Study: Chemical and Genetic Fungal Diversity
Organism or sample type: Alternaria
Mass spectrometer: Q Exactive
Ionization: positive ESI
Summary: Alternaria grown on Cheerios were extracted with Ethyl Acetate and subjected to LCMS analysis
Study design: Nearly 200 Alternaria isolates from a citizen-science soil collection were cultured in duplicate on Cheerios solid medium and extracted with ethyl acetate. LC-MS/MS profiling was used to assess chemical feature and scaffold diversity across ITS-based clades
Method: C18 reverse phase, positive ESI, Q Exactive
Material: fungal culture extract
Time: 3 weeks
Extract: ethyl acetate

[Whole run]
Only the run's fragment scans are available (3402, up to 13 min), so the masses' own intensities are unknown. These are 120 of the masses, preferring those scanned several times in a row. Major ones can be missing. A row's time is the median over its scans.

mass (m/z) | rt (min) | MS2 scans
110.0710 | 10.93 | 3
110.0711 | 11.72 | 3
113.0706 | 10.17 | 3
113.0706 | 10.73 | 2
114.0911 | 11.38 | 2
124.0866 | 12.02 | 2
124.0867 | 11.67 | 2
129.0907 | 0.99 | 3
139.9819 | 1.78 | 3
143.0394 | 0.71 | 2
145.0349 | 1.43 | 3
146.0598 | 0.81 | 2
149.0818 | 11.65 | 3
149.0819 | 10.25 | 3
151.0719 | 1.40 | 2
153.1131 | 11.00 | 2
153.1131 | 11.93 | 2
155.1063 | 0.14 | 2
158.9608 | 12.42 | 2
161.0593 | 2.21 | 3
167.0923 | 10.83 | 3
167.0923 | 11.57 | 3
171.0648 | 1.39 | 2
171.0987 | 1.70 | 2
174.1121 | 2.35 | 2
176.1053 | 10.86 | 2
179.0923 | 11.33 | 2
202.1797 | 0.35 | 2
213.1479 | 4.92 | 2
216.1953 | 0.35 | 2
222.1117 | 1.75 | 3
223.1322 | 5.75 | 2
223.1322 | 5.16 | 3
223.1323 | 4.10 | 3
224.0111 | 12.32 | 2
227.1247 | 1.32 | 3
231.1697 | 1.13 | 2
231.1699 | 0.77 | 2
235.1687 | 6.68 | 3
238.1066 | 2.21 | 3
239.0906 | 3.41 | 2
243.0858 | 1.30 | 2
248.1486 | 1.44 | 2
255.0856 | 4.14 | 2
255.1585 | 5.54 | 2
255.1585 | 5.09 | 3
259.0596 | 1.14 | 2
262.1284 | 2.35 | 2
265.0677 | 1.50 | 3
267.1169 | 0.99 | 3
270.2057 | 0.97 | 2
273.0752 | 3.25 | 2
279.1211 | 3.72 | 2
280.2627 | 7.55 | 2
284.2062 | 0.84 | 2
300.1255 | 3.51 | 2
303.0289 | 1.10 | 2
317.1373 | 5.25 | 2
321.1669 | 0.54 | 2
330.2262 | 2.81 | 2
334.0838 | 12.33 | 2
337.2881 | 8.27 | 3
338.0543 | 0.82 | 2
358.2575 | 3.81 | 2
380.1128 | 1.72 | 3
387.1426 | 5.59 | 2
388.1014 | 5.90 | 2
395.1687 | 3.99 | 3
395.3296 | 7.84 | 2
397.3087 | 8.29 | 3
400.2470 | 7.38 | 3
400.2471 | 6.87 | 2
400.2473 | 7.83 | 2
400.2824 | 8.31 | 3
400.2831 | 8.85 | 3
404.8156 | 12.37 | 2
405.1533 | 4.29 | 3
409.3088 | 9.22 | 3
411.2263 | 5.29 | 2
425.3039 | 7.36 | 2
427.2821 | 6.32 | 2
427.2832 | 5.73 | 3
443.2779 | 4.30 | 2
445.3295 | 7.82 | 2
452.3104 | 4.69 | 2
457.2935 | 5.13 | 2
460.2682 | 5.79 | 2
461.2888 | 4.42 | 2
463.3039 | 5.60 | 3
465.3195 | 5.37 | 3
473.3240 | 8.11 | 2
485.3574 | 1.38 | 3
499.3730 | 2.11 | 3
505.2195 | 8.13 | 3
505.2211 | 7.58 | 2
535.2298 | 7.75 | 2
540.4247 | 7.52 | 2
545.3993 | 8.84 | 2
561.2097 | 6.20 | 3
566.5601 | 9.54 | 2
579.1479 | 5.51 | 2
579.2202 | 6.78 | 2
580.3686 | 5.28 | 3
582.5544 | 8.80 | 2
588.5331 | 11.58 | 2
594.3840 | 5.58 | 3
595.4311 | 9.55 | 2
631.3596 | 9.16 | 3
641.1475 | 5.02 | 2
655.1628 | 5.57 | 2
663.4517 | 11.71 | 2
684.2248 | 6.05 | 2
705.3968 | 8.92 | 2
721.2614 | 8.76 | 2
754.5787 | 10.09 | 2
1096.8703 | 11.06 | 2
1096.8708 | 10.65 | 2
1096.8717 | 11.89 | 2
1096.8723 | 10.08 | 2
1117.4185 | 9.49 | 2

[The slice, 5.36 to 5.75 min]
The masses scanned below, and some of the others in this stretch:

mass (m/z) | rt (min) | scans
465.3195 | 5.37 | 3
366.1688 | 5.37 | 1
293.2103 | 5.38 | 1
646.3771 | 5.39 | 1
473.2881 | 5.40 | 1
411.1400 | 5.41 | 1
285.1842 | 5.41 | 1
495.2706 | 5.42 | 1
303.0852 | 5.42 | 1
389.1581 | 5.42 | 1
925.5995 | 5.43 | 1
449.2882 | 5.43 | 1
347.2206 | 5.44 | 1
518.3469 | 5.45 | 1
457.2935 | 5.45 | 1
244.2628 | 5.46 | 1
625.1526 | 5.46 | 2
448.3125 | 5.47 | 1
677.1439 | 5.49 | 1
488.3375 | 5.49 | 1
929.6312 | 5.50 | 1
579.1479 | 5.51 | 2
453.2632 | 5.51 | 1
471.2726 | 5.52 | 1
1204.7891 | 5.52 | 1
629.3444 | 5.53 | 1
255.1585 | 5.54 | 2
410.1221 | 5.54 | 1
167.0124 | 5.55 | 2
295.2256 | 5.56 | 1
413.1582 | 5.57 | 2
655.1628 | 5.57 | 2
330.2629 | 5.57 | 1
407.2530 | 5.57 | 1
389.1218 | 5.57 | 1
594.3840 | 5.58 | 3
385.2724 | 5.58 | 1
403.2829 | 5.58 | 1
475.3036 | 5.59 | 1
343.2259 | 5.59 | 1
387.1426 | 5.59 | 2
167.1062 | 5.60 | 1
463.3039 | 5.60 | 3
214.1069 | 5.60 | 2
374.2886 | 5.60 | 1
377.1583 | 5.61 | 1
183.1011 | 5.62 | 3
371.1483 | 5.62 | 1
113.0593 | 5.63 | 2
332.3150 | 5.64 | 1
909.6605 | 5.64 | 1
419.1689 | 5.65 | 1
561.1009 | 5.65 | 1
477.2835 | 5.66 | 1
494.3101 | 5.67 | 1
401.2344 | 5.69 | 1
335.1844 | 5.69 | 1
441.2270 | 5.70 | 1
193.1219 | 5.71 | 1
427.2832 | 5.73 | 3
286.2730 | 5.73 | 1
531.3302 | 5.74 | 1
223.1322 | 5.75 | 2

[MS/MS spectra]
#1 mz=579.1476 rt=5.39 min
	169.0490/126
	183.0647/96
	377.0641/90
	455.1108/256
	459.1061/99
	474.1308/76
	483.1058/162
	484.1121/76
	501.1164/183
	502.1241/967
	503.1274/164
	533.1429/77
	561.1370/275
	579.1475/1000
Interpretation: Likely formula C30H26O12 ([M+H]+, ion C30H27O12+).
Fragment ions:
169.0490 C8H9O4+
183.0647 C9H11O4+
377.0641 C21H13O7+
455.1108 C27H19O7+ loss of C3H8O5
459.1061 C26H19O8+ loss of C4H8O4
483.1058 C28H19O8+
501.1164 C28H21O9+ loss of C2H6O3
502.1241 C28H22O9+•
533.1429 C29H25O10+ loss of CH2O2
561.1370 C30H25O11+ loss of H2O
579.1475 C30H27O12+ (precursor)

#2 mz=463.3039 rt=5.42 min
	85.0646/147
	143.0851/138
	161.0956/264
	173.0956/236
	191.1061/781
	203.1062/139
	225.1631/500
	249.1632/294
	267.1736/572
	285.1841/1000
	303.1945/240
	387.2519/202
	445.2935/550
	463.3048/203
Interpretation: Composition C27H43O6+; not identified further. Likely class: Steroids and steroid derivatives.
Fragment ions:
85.0646 C5H9O+
143.0851 C11H11+
161.0956 C11H13O+
173.0956 C12H13O+
191.1061 C12H15O2+
203.1062 C13H15O2+
225.1631 C17H21+
249.1632 C19H21+
285.1841 C19H25O2+ loss of C8H18O4
303.1945 C19H27O3+ loss of C8H16O3
387.2519 C24H35O4+ loss of C3H8O2
445.2935 C27H41O5+ loss of H2O
463.3048 C27H43O6+ (precursor)

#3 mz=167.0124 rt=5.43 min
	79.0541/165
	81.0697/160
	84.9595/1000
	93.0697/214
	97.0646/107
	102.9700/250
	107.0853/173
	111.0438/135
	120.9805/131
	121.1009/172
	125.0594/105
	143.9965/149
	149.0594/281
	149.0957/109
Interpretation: Reads as inorganic or metal-containing ion. A better scan would help confirm this.

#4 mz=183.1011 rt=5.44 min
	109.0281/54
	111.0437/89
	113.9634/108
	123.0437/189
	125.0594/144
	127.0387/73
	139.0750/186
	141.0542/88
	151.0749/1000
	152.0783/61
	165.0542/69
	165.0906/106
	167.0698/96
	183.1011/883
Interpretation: Composition C10H15O3+; not identified further.
Fragment ions:
109.0281 C6H5O2+ loss of C4H10O
111.0437 C6H7O2+ loss of C4H8O
123.0437 C7H7O2+ loss of C3H8O
125.0594 C7H9O2+ loss of C3H6O
127.0387 C6H7O3+ loss of C4H8
139.0750 C8H11O2+ loss of C2H4O
141.0542 C7H9O3+ loss of C3H6
151.0749 C9H11O2+ loss of CH4O
165.0906 C10H13O2+ loss of H2O
167.0698 C9H11O3+ loss of CH4
183.1011 C10H15O3+ (precursor)

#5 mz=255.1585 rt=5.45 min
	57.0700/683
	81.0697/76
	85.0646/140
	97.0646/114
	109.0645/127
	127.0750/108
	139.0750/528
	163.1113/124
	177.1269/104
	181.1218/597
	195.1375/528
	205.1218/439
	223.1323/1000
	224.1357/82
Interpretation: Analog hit: Methyl jasmonate | CCC=CCC1C(=O)CCC1CC(=O)OC | [M+H]+ | delta +30.0106 | +CH2O. So [M+H]+ of C14H22O4. Treat the relationship as a lead only.
Fragment ions:
57.0700 C4H9+ loss of C10H14O4
81.0697 C6H9+ loss of C8H14O4
85.0646 C5H9O+ loss of C9H14O3
97.0646 C6H9O+ loss of C8H14O3
109.0645 C7H9O+ loss of C7H14O3
127.0750 C7H11O2+ loss of C7H12O2
139.0750 C8H11O2+ loss of C6H12O2
163.1113 C11H15O+ loss of C3H8O3
177.1269 C12H17O+ loss of C2H6O3
181.1218 C11H17O2+ loss of C3H6O2
195.1375 C12H19O2+ loss of C2H4O2
205.1218 C13H17O2+
223.1323 C13H19O3+ loss of CH4O

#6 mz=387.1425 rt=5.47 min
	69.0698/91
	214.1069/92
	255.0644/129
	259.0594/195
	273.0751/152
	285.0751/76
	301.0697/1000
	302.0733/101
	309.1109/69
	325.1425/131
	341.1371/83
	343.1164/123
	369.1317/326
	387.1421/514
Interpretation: Composition C21H23O7+; not identified further.
Fragment ions:
69.0698 C5H9+
255.0644 C15H11O4+ loss of C6H12O3
259.0594 C14H11O5+ loss of C7H12O2
273.0751 C15H13O5+ loss of C6H10O2
285.0751 C16H13O5+ loss of C5H10O2
301.0697 C16H13O6+ loss of C5H10O
309.1109 C19H17O4+ loss of C2H6O3
325.1425 C20H21O4+ loss of CH2O3
341.1371 C20H21O5+ loss of CH2O2
343.1164 C19H19O6+ loss of C2H4O
369.1317 C21H21O6+ loss of H2O
387.1421 C21H23O7+ (precursor)

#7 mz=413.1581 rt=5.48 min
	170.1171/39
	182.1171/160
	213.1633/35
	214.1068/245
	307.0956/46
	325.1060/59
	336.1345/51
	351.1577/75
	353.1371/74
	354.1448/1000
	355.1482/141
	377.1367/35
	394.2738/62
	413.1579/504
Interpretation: Best ion formula, uncertain: C23H25O7+. A better scan would help confirm this.
Fragment ions:
307.0956 C19H15O4+ loss of C4H10O3
325.1060 C19H17O5+ loss of C4H8O2
351.1577 C22H23O4+ loss of CH2O3
353.1371 C21H21O5+ loss of C2H4O2
354.1448 C21H22O5+•
413.1579 C23H25O7+ (precursor)

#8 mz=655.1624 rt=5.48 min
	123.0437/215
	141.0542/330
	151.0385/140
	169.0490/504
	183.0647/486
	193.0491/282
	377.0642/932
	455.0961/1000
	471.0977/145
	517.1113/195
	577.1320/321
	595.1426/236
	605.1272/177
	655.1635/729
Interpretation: Likely formula C32H30O15 ([M+H]+, ion C32H31O15+).
Fragment ions:
123.0437 C7H7O2+
141.0542 C7H9O3+
151.0385 C8H7O3+
169.0490 C8H9O4+
183.0647 C9H11O4+
193.0491 C10H9O4+
377.0642 C21H13O7+
455.0961 C23H19O10+
517.1113 C28H21O10+ loss of C4H10O5
577.1320 C30H25O12+ loss of C2H6O3
595.1426 C30H27O13+ loss of C2H4O2
605.1272 C31H25O13+
655.1635 C32H31O15+ (precursor)

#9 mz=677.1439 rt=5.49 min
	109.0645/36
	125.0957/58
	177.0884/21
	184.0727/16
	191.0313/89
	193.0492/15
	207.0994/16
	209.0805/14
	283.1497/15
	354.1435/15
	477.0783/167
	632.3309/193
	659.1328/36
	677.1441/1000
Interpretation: Elutes with scan 8, and the two masses fit one molecule, C32H30O15, as [M+H]+ there and [M+Na]+ here. That would make the ion C32H30NaO15+.
Fragment ions:
109.0645 C7H9O+
125.0957 C8H13O+
177.0884 C9H14NaO2+
191.0313 C8H8NaO4+
193.0492 C10H9O4+
207.0994 C10H16NaO3+
209.0805 C11H13O4+
477.0783 C23H18NaO10+
659.1328 C32H28NaO14+ loss of H2O
677.1441 C32H30NaO15+ (precursor)

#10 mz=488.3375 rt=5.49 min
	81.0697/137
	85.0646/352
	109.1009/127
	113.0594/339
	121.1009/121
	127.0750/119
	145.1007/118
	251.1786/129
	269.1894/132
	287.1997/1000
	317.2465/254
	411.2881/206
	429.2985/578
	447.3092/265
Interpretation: Tentative formulas, best first: C29H46NO5+ 0.28. Low-mass fragments fit 145.1007 C11H13+, 127.0750 C7H11O2+, 121.1009 C9H13+, 113.0594 C6H9O2+, 109.1009 C8H13+, 85.0646 C5H9O+, 81.0697 C6H9+.

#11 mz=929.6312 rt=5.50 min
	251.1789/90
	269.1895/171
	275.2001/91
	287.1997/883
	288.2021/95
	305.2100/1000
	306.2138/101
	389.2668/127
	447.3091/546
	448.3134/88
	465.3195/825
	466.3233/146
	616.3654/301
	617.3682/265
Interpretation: Composition C54H89O12+; not identified further. Likely class: Steroids and steroid derivatives.
Fragment ions:
251.1789 C19H23+
269.1895 C19H25O+
275.2001 C18H27O2+
287.1997 C19H27O2+
305.2100 C19H29O3+
389.2668 C24H37O4+
447.3091 C27H43O5+
465.3195 C27H45O6+
617.3682 C35H53O9+

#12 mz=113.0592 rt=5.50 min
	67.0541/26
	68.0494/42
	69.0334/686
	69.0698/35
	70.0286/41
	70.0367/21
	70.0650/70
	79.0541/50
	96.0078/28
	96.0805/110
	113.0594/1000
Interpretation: Low-mass fragments fit 79.0541 C6H7+, 70.0286 C3H4NO+, 69.0698 C5H9+, 69.0334 C4H5O+, 68.0494 C4H6N+.

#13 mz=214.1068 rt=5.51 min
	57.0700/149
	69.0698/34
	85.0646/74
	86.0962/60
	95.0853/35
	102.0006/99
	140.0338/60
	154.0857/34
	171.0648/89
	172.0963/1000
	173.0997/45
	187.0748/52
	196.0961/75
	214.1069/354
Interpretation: Composition C10H16NO4+; not identified further.
Fragment ions:
57.0700 C4H9+ loss of C6H7NO4
85.0646 C5H9O+ loss of C5H7NO3
86.0962 C5H12N+ loss of C5H4O4
140.0338 C6H6NO3+ loss of C4H10O
171.0648 C8H11O4+ loss of C2H5N
172.0963 C8H14NO3+ loss of C2H2O
196.0961 C10H14NO3+ loss of H2O
214.1069 C10H16NO4+ (precursor)

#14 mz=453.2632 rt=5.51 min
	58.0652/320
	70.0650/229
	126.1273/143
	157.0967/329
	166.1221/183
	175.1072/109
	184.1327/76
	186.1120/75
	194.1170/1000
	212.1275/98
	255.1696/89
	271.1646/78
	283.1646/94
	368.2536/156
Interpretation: Low-mass fragments fit 166.1221 C10H16NO+, 157.0967 C7H13N2O2+, 126.1273 C8H16N+, 70.0650 C4H8N+, 58.0652 C3H8N+.

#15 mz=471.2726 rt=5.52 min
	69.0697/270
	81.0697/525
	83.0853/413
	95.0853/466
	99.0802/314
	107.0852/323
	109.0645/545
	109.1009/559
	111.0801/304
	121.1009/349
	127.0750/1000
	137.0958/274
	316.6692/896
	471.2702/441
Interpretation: [M+H]+ of C28H38O6; best candidate, uncertain: CC1=C(C)C(=O)OC(C(C)C2CCC3C4CC5OC56C(O)C5CC(=O)C6(CO5)C4CCC23C)C1. Likely class: Steroids and steroid derivatives.
Ranked candidates for C28H38O6 [M+H]+:
0.63 CC1=C(C)C(=O)OC(C(C)C2CCC3C4CC5OC56C(O)C5CC(=O)C6(CO5)C4CCC23C)C1
0.37 other
Fragment ions:
69.0697 C5H9+
81.0697 C6H9+
83.0853 C6H11+
95.0853 C7H11+
99.0802 C6H11O+
107.0852 C8H11+
109.0645 C7H9O+
109.1009 C8H13+
111.0801 C7H11O+
121.1009 C9H13+
127.0750 C7H11O2+
137.0958 C9H13O+
471.2702 C28H39O6+ (precursor)

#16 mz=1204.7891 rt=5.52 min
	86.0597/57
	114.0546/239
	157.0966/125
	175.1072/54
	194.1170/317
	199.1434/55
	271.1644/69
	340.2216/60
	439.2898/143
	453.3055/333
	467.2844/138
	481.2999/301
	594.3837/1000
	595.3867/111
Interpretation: Likely formula C30H51N5O7 ([2M+NH4]+, ion C60H106N11O14+). Another ion of the same compound would help confirm this.
Fragment ions:
86.0597 C4H8NO+
114.0546 C5H8NO2+
157.0966 C7H13N2O2+
175.1072 C7H15N2O3+
194.1170 C11H16NO2+
199.1434 C10H19N2O2+
271.1644 C13H23N2O4+
340.2216 C17H30N3O4+

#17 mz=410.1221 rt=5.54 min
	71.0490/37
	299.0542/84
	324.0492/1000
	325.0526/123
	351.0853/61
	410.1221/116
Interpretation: Likely formula C22H19NO7 ([M+H]+, ion C22H20NO7+). A better scan would help confirm this.
Fragment ions:
299.0542 C16H11O6+ loss of C6H9NO
324.0492 C17H10NO6+ loss of C5H10O
351.0853 C20H15O6+ loss of C2H5NO
410.1221 C22H20NO7+ (precursor)

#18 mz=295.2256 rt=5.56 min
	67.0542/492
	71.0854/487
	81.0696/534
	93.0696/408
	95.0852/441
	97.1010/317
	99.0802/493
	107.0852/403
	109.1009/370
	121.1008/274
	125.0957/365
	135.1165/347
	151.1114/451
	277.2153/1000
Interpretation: Likely formula C18H30O3 ([M+H]+, ion C18H31O3+).
Fragment ions:
67.0542 C5H7+
71.0854 C5H11+
81.0696 C6H9+
93.0696 C7H9+
95.0852 C7H11+
97.1010 C7H13+ loss of C11H18O3
99.0802 C6H11O+ loss of C12H20O2
107.0852 C8H11+ loss of C10H20O3
109.1009 C8H13+ loss of C10H18O3
121.1008 C9H13+ loss of C9H18O3
125.0957 C8H13O+ loss of C10H18O2
135.1165 C10H15+ loss of C8H16O3
151.1114 C10H15O+ loss of C8H16O2
277.2153 C18H29O2+ loss of H2O

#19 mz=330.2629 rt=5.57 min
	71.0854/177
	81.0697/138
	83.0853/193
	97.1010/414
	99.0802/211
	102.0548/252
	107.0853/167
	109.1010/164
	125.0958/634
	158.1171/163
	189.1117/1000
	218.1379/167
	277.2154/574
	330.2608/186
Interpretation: Composition C18H36NO4+; not identified further. Likely class: Fatty Acyls.
Fragment ions:
71.0854 C5H11+
81.0697 C6H9+
83.0853 C6H11+
97.1010 C7H13+
99.0802 C6H11O+
107.0853 C8H11+
109.1010 C8H13+
125.0958 C8H13O+
158.1171 C8H16NO2+ loss of C10H20O2
189.1117 C9H17O4+ loss of C9H19N
218.1379 C10H20NO4+ loss of C8H16
277.2154 C18H29O2+ loss of 2 H2O + NH3
330.2608 C18H36NO4+ (precursor)

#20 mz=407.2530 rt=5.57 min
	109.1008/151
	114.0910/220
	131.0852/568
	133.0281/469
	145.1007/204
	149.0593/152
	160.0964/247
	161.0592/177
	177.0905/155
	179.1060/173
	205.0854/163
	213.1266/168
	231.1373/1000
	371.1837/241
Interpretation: Composition C22H35N2O5+; not identified further.
Fragment ions:
109.1008 C8H13+
114.0910 C6H12NO+
131.0852 C10H11+
133.0281 C8H5O2+
145.1007 C11H13+
149.0593 C9H9O2+
160.0964 C7H14NO3+
161.0592 C10H9O2+
177.0905 C11H13O2+
179.1060 C11H15O2+
205.0854 C12H13O3+
213.1266 C15H17O+ loss of C7H18N2O4
231.1373 C15H19O2+ loss of C7H16N2O3

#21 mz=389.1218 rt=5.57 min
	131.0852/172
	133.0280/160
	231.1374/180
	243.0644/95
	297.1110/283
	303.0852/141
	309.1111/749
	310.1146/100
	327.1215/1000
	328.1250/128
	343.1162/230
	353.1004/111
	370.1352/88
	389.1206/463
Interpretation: Composition C20H21O8+; not identified further.
Fragment ions:
131.0852 C10H11+
133.0280 C8H5O2+
243.0644 C14H11O4+ loss of C6H10O4
297.1110 C18H17O4+ loss of C2H4O4
303.0852 C16H15O6+ loss of C4H6O2
309.1111 C19H17O4+ loss of CH4O4
327.1215 C19H19O5+ loss of CH2O3
343.1162 C19H19O6+ loss of CH2O2
353.1004 C20H17O6+ loss of 2 H2O
389.1206 C20H21O8+ (precursor)

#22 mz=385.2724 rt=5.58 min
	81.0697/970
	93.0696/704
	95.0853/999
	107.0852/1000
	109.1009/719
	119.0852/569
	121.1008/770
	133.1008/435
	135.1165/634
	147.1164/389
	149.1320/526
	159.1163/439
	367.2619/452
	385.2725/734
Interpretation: Composition C25H37O3+; not identified further.
Fragment ions:
81.0697 C6H9+
93.0696 C7H9+
95.0853 C7H11+
107.0852 C8H11+
109.1009 C8H13+
119.0852 C9H11+
121.1008 C9H13+
133.1008 C10H13+
135.1165 C10H15+
147.1164 C11H15+
149.1320 C11H17+
159.1163 C12H15+
367.2619 C25H35O2+ loss of H2O
385.2725 C25H37O3+ (precursor)

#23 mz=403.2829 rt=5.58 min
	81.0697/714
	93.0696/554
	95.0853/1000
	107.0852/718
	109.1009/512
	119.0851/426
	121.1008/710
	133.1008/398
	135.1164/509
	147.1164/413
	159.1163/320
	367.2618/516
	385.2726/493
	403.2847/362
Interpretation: [M+H]+ of C25H38O4; best candidate, uncertain: terpestacin, CC1=CCC2(C)C(=O)C(O)=C(C(C)CO)C2CC=C(C)C(O)CCC(C)=CCC1.
Ranked candidates for C25H38O4 [M+H]+:
0.51 terpestacin, CC1=CCC2(C)C(=O)C(O)=C(C(C)CO)C2CC=C(C)C(O)CCC(C)=CCC1
0.49 other
Fragment ions:
81.0697 C6H9+
93.0696 C7H9+
95.0853 C7H11+
107.0852 C8H11+
109.1009 C8H13+
119.0851 C9H11+
121.1008 C9H13+
133.1008 C10H13+
135.1164 C10H15+
147.1164 C11H15+
159.1163 C12H15+
367.2618 C25H35O2+ loss of 2 H2O
385.2726 C25H37O3+ loss of H2O
403.2847 C25H39O4+ (precursor)

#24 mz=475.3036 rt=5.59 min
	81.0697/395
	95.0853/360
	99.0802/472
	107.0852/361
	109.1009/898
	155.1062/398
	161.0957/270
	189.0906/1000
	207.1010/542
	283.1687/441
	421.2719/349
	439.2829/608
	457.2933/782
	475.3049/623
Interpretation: Composition C28H43O6+; not identified further. Likely class: Steroids and steroid derivatives.
Fragment ions:
81.0697 C6H9+
95.0853 C7H11+
99.0802 C6H11O+
107.0852 C8H11+
109.1009 C8H13+
155.1062 C9H15O2+
161.0957 C11H13O+
189.0906 C12H13O2+
207.1010 C12H15O3+
283.1687 C19H23O2+ loss of C9H20O4
421.2719 C28H37O3+ loss of 3 H2O
439.2829 C28H39O4+ loss of 2 H2O
457.2933 C28H41O5+ loss of H2O
475.3049 C28H43O6+ (precursor)

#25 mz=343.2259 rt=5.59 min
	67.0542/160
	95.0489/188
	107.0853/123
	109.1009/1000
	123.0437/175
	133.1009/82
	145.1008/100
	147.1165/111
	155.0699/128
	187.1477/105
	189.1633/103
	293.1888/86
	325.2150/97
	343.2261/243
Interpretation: Composition C22H31O3+; not identified further. Likely class: Prenol lipids.
Fragment ions:
67.0542 C5H7+
95.0489 C6H7O+
107.0853 C8H11+
109.1009 C8H13+
123.0437 C7H7O2+
133.1009 C10H13+
145.1008 C11H13+ loss of C11H18O3
147.1165 C11H15+ loss of C11H16O3
155.0699 C8H11O3+ loss of C14H20
187.1477 C14H19+ loss of C8H12O3
189.1633 C14H21+ loss of C8H10O3
293.1888 C21H25O+
325.2150 C22H29O2+ loss of H2O
343.2261 C22H31O3+ (precursor)

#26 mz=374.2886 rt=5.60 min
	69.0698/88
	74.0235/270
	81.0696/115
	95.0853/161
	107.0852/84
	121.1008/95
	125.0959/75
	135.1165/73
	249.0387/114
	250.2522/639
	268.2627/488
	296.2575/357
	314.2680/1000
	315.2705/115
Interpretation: Likely formula C20H39NO5 ([M+H]+, ion C20H40NO5+). Likely class: Carboxylic acids and derivatives.
Ranked candidates for C20H39NO5 [M+H]+:
0.12 CCCCCCCCCCCCCC(CC(O)C(N)C(=O)O)OC(C)=O (in silico)
0.88 other
Fragment ions:
69.0698 C5H9+
74.0235 C2H4NO2+
81.0696 C6H9+
95.0853 C7H11+
107.0852 C8H11+
121.1008 C9H13+
125.0959 C8H13O+
135.1165 C10H15+
250.2522 C17H32N+ loss of C3H8O5
268.2627 C17H34NO+ loss of C3H6O4
296.2575 C18H34NO2+ loss of C2H6O3
314.2680 C18H36NO3+ loss of C2H4O2

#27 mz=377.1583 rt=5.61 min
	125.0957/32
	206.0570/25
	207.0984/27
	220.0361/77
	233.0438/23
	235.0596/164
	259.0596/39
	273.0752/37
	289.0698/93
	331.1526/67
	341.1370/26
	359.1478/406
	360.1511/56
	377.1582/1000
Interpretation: Likely formula C20H24O7 ([M+H]+, ion C20H25O7+).
Fragment ions:
125.0957 C8H13O+
220.0361 C11H8O5+•
233.0438 C12H9O5+ loss of C8H16O2
235.0596 C12H11O5+ loss of C8H14O2
259.0596 C14H11O5+ loss of C6H14O2
273.0752 C15H13O5+ loss of C5H12O2
289.0698 C15H13O6+ loss of C5H12O
331.1526 C19H23O5+ loss of CH2O2
341.1370 C20H21O5+ loss of 2 H2O
359.1478 C20H23O6+ loss of H2O
377.1582 C20H25O7+ (precursor)

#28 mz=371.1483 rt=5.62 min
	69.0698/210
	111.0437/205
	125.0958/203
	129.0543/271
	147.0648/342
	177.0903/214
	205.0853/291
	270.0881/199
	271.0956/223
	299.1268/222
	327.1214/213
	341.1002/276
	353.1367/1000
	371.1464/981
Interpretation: Best ion formula, uncertain: C21H23O6+.
Fragment ions:
69.0698 C5H9+
111.0437 C6H7O2+
125.0958 C8H13O+
129.0543 C6H9O3+
147.0648 C6H11O4+
177.0903 C11H13O2+ loss of C10H10O4
205.0853 C12H13O3+ loss of C9H10O3
270.0881 C16H14O4+•
271.0956 C16H15O4+ loss of C5H8O2
299.1268 C18H19O4+ loss of C3H4O2
327.1214 C19H19O5+ loss of C2H4O
341.1002 C19H17O6+ loss of C2H6
353.1367 C21H21O5+ loss of H2O
371.1464 C21H23O6+ (precursor)

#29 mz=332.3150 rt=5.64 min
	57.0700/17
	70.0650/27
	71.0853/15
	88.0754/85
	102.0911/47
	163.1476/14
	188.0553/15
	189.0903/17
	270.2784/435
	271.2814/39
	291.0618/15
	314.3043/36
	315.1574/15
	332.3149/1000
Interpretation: Composition C19H42NO3+; not identified further.
Fragment ions:
57.0700 C4H9+
270.2784 C17H36NO+ loss of C2H6O2
314.3043 C19H40NO2+ loss of H2O
332.3149 C19H42NO3+ (precursor)

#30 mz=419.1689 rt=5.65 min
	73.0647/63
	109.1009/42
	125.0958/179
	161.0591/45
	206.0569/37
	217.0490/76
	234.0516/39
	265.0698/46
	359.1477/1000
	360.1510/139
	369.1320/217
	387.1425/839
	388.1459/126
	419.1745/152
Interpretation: Likely formula C22H26O8 ([M+H]+, ion C22H27O8+).
Fragment ions:
73.0647 C4H9O+
109.1009 C8H13+
125.0958 C8H13O+
161.0591 C10H9O2+
217.0490 C12H9O4+
265.0698 C13H13O6+ loss of C9H14O2
359.1477 C20H23O6+ loss of C2H4O2
369.1320 C21H21O6+
387.1425 C21H23O7+ loss of CH4O

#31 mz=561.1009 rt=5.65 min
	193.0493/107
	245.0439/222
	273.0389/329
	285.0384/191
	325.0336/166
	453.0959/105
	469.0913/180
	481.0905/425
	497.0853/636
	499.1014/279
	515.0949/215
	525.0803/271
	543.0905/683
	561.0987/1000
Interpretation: Composition C29H21O12+; not identified further.
Fragment ions:
193.0493 C10H9O4+
245.0439 C13H9O5+
273.0389 C14H9O6+
285.0384 C15H9O6+
325.0336 C17H9O7+
453.0959 C27H17O7+ loss of C2H4O5
469.0913 C27H17O8+ loss of C2H4O4
481.0905 C28H17O8+ loss of CH4O4
497.0853 C28H17O9+ loss of CH2O2 + H2O
499.1014 C28H19O9+ loss of CH2O3
515.0949 C28H19O10+ loss of CH2O2
525.0803 C29H17O10+ loss of 2 H2O
543.0905 C29H19O11+ loss of H2O
561.0987 C29H21O12+ (precursor)

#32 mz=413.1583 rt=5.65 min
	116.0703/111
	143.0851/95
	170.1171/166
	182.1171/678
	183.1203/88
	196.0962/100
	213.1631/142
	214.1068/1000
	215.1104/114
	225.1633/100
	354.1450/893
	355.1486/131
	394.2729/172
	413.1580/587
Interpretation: Composition C23H25O7+; not identified further. A better scan would help confirm this. Some main peaks are unassigned, so the spectrum may be mixed.

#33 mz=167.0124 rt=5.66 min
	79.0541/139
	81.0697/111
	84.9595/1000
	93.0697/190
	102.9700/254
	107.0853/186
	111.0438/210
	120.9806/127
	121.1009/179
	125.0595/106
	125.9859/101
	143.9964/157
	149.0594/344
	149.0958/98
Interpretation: Reads as calcium adduct ion (CaC5H7N2O2+). A better scan would help confirm this.

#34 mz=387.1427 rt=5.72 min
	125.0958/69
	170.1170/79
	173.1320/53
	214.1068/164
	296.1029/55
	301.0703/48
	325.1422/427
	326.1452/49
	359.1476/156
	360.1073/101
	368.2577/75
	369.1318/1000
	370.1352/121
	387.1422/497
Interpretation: Best ion formula, uncertain: C21H23O7+.
Fragment ions:
125.0958 C8H13O+
173.1320 C13H17+
301.0703 C16H13O6+ loss of C5H10O
325.1422 C20H21O4+ loss of CH2O3
359.1476 C20H23O6+ loss of CO
369.1318 C21H21O6+ loss of H2O
387.1422 C21H23O7+ (precursor)

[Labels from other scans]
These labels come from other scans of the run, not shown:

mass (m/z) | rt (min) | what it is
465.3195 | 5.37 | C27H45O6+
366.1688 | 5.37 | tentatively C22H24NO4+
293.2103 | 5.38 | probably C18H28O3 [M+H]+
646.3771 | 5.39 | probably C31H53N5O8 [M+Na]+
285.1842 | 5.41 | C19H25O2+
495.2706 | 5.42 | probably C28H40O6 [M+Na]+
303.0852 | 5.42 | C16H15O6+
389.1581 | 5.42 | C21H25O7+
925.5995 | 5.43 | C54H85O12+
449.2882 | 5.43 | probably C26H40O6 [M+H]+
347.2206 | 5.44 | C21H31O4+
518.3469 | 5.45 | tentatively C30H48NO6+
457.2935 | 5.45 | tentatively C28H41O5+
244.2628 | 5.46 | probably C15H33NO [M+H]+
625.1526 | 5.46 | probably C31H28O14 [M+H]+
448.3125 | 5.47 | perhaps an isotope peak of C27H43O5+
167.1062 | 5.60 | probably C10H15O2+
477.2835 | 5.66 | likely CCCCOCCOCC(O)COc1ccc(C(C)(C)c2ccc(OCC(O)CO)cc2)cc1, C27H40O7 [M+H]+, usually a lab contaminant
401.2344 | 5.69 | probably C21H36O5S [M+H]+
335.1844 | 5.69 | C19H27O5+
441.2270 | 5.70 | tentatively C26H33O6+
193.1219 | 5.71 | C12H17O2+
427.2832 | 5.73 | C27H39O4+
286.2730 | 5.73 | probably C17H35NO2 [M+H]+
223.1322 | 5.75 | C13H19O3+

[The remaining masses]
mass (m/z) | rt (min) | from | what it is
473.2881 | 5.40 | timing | probably [M+H]+ of the molecule that gives 495.2706 (C28H40O6)
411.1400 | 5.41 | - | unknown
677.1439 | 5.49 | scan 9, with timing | probably [M+Na]+ of the molecule that gives 655.1628 (C32H30O15)
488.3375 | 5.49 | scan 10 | unknown
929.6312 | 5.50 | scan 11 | C54H89O12+
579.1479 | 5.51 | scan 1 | probably C30H26O12 [M+H]+
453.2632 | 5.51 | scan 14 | unknown
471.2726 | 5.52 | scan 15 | tentatively CC1=C(C)C(=O)OC(C(C)C2CCC3C4CC5OC56C(O)C5CC(=O)C6(CO5)C4CCC23C)C1, C28H38O6 [M+H]+
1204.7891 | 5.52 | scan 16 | probably C30H51N5O7 [2M+NH4]+
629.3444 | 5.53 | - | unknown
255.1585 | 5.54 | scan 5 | probably C14H22O4 [M+H]+
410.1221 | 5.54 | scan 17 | probably C22H19NO7 [M+H]+
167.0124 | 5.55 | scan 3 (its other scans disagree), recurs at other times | probably an inorganic or metal-containing ion (perhaps background, or a peak's tail)
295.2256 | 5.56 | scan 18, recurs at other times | probably C18H30O3 [M+H]+ (perhaps background, or a peak's tail)
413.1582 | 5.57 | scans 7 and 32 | tentatively C23H25O7+
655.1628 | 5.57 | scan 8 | probably C32H30O15 [M+H]+
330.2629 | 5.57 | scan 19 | C18H36NO4+
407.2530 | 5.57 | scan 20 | C22H35N2O5+
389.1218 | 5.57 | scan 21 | C20H21O8+
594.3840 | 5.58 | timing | probably [M+H]+ of the molecule that gives 1204.7891 (C30H51N5O7)
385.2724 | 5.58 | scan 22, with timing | probably [M+H-H2O]+ of the molecule that gives 403.2829 (tentatively terpestacin)
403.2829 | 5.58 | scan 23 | tentatively terpestacin, C25H38O4 [M+H]+
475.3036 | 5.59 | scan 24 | C28H43O6+
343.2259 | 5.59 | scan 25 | C22H31O3+
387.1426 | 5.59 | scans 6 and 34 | C21H23O7+
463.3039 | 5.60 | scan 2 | C27H43O6+
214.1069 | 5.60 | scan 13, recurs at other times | C10H16NO4+ (perhaps background, or a peak's tail)
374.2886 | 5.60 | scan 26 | probably C20H39NO5 [M+H]+
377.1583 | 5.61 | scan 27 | probably C20H24O7 [M+H]+
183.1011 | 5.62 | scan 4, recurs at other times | C10H15O3+ (perhaps background, or a peak's tail)
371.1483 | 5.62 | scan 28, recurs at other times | tentatively C21H23O6+ (perhaps background, or a peak's tail)
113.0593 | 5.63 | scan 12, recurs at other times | unknown (perhaps background, or a peak's tail)
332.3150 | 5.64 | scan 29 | C19H42NO3+
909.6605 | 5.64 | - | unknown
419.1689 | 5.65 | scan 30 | probably C22H26O8 [M+H]+
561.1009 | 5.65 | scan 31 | C29H21O12+
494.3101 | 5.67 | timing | probably [M+NH4]+ of the molecule that gives 477.2835 (C27H40O7), usually a lab contaminant
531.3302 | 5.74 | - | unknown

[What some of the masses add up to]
- At 5.42 min, 2 masses probably come from one molecule, C28H40O6: 495.2706 [M+Na]+ and 473.2881 [M+H]+.
- At 5.52 min, 2 masses probably come from one molecule, C30H51N5O7: 1204.7891 [2M+NH4]+ and 594.3840 [M+H]+.
- At 5.57 min, 2 masses probably come from one molecule, C32H30O15: 655.1628 [M+H]+ and 677.1439 [M+Na]+.
- At 5.58 min, 2 masses probably come from one molecule, tentatively terpestacin (C25H38O4): 403.2829 [M+H]+ and 385.2724 [M+H-H2O]+.
- At 5.66 min, 2 masses probably come from one molecule, likely CCCCOCCOCC(O)COc1ccc(C(C)(C)c2ccc(OCC(O)CO)cc2)cc1 (C27H40O7), usually a lab contaminant: 477.2835 [M+H]+ and 494.3101 [M+NH4]+.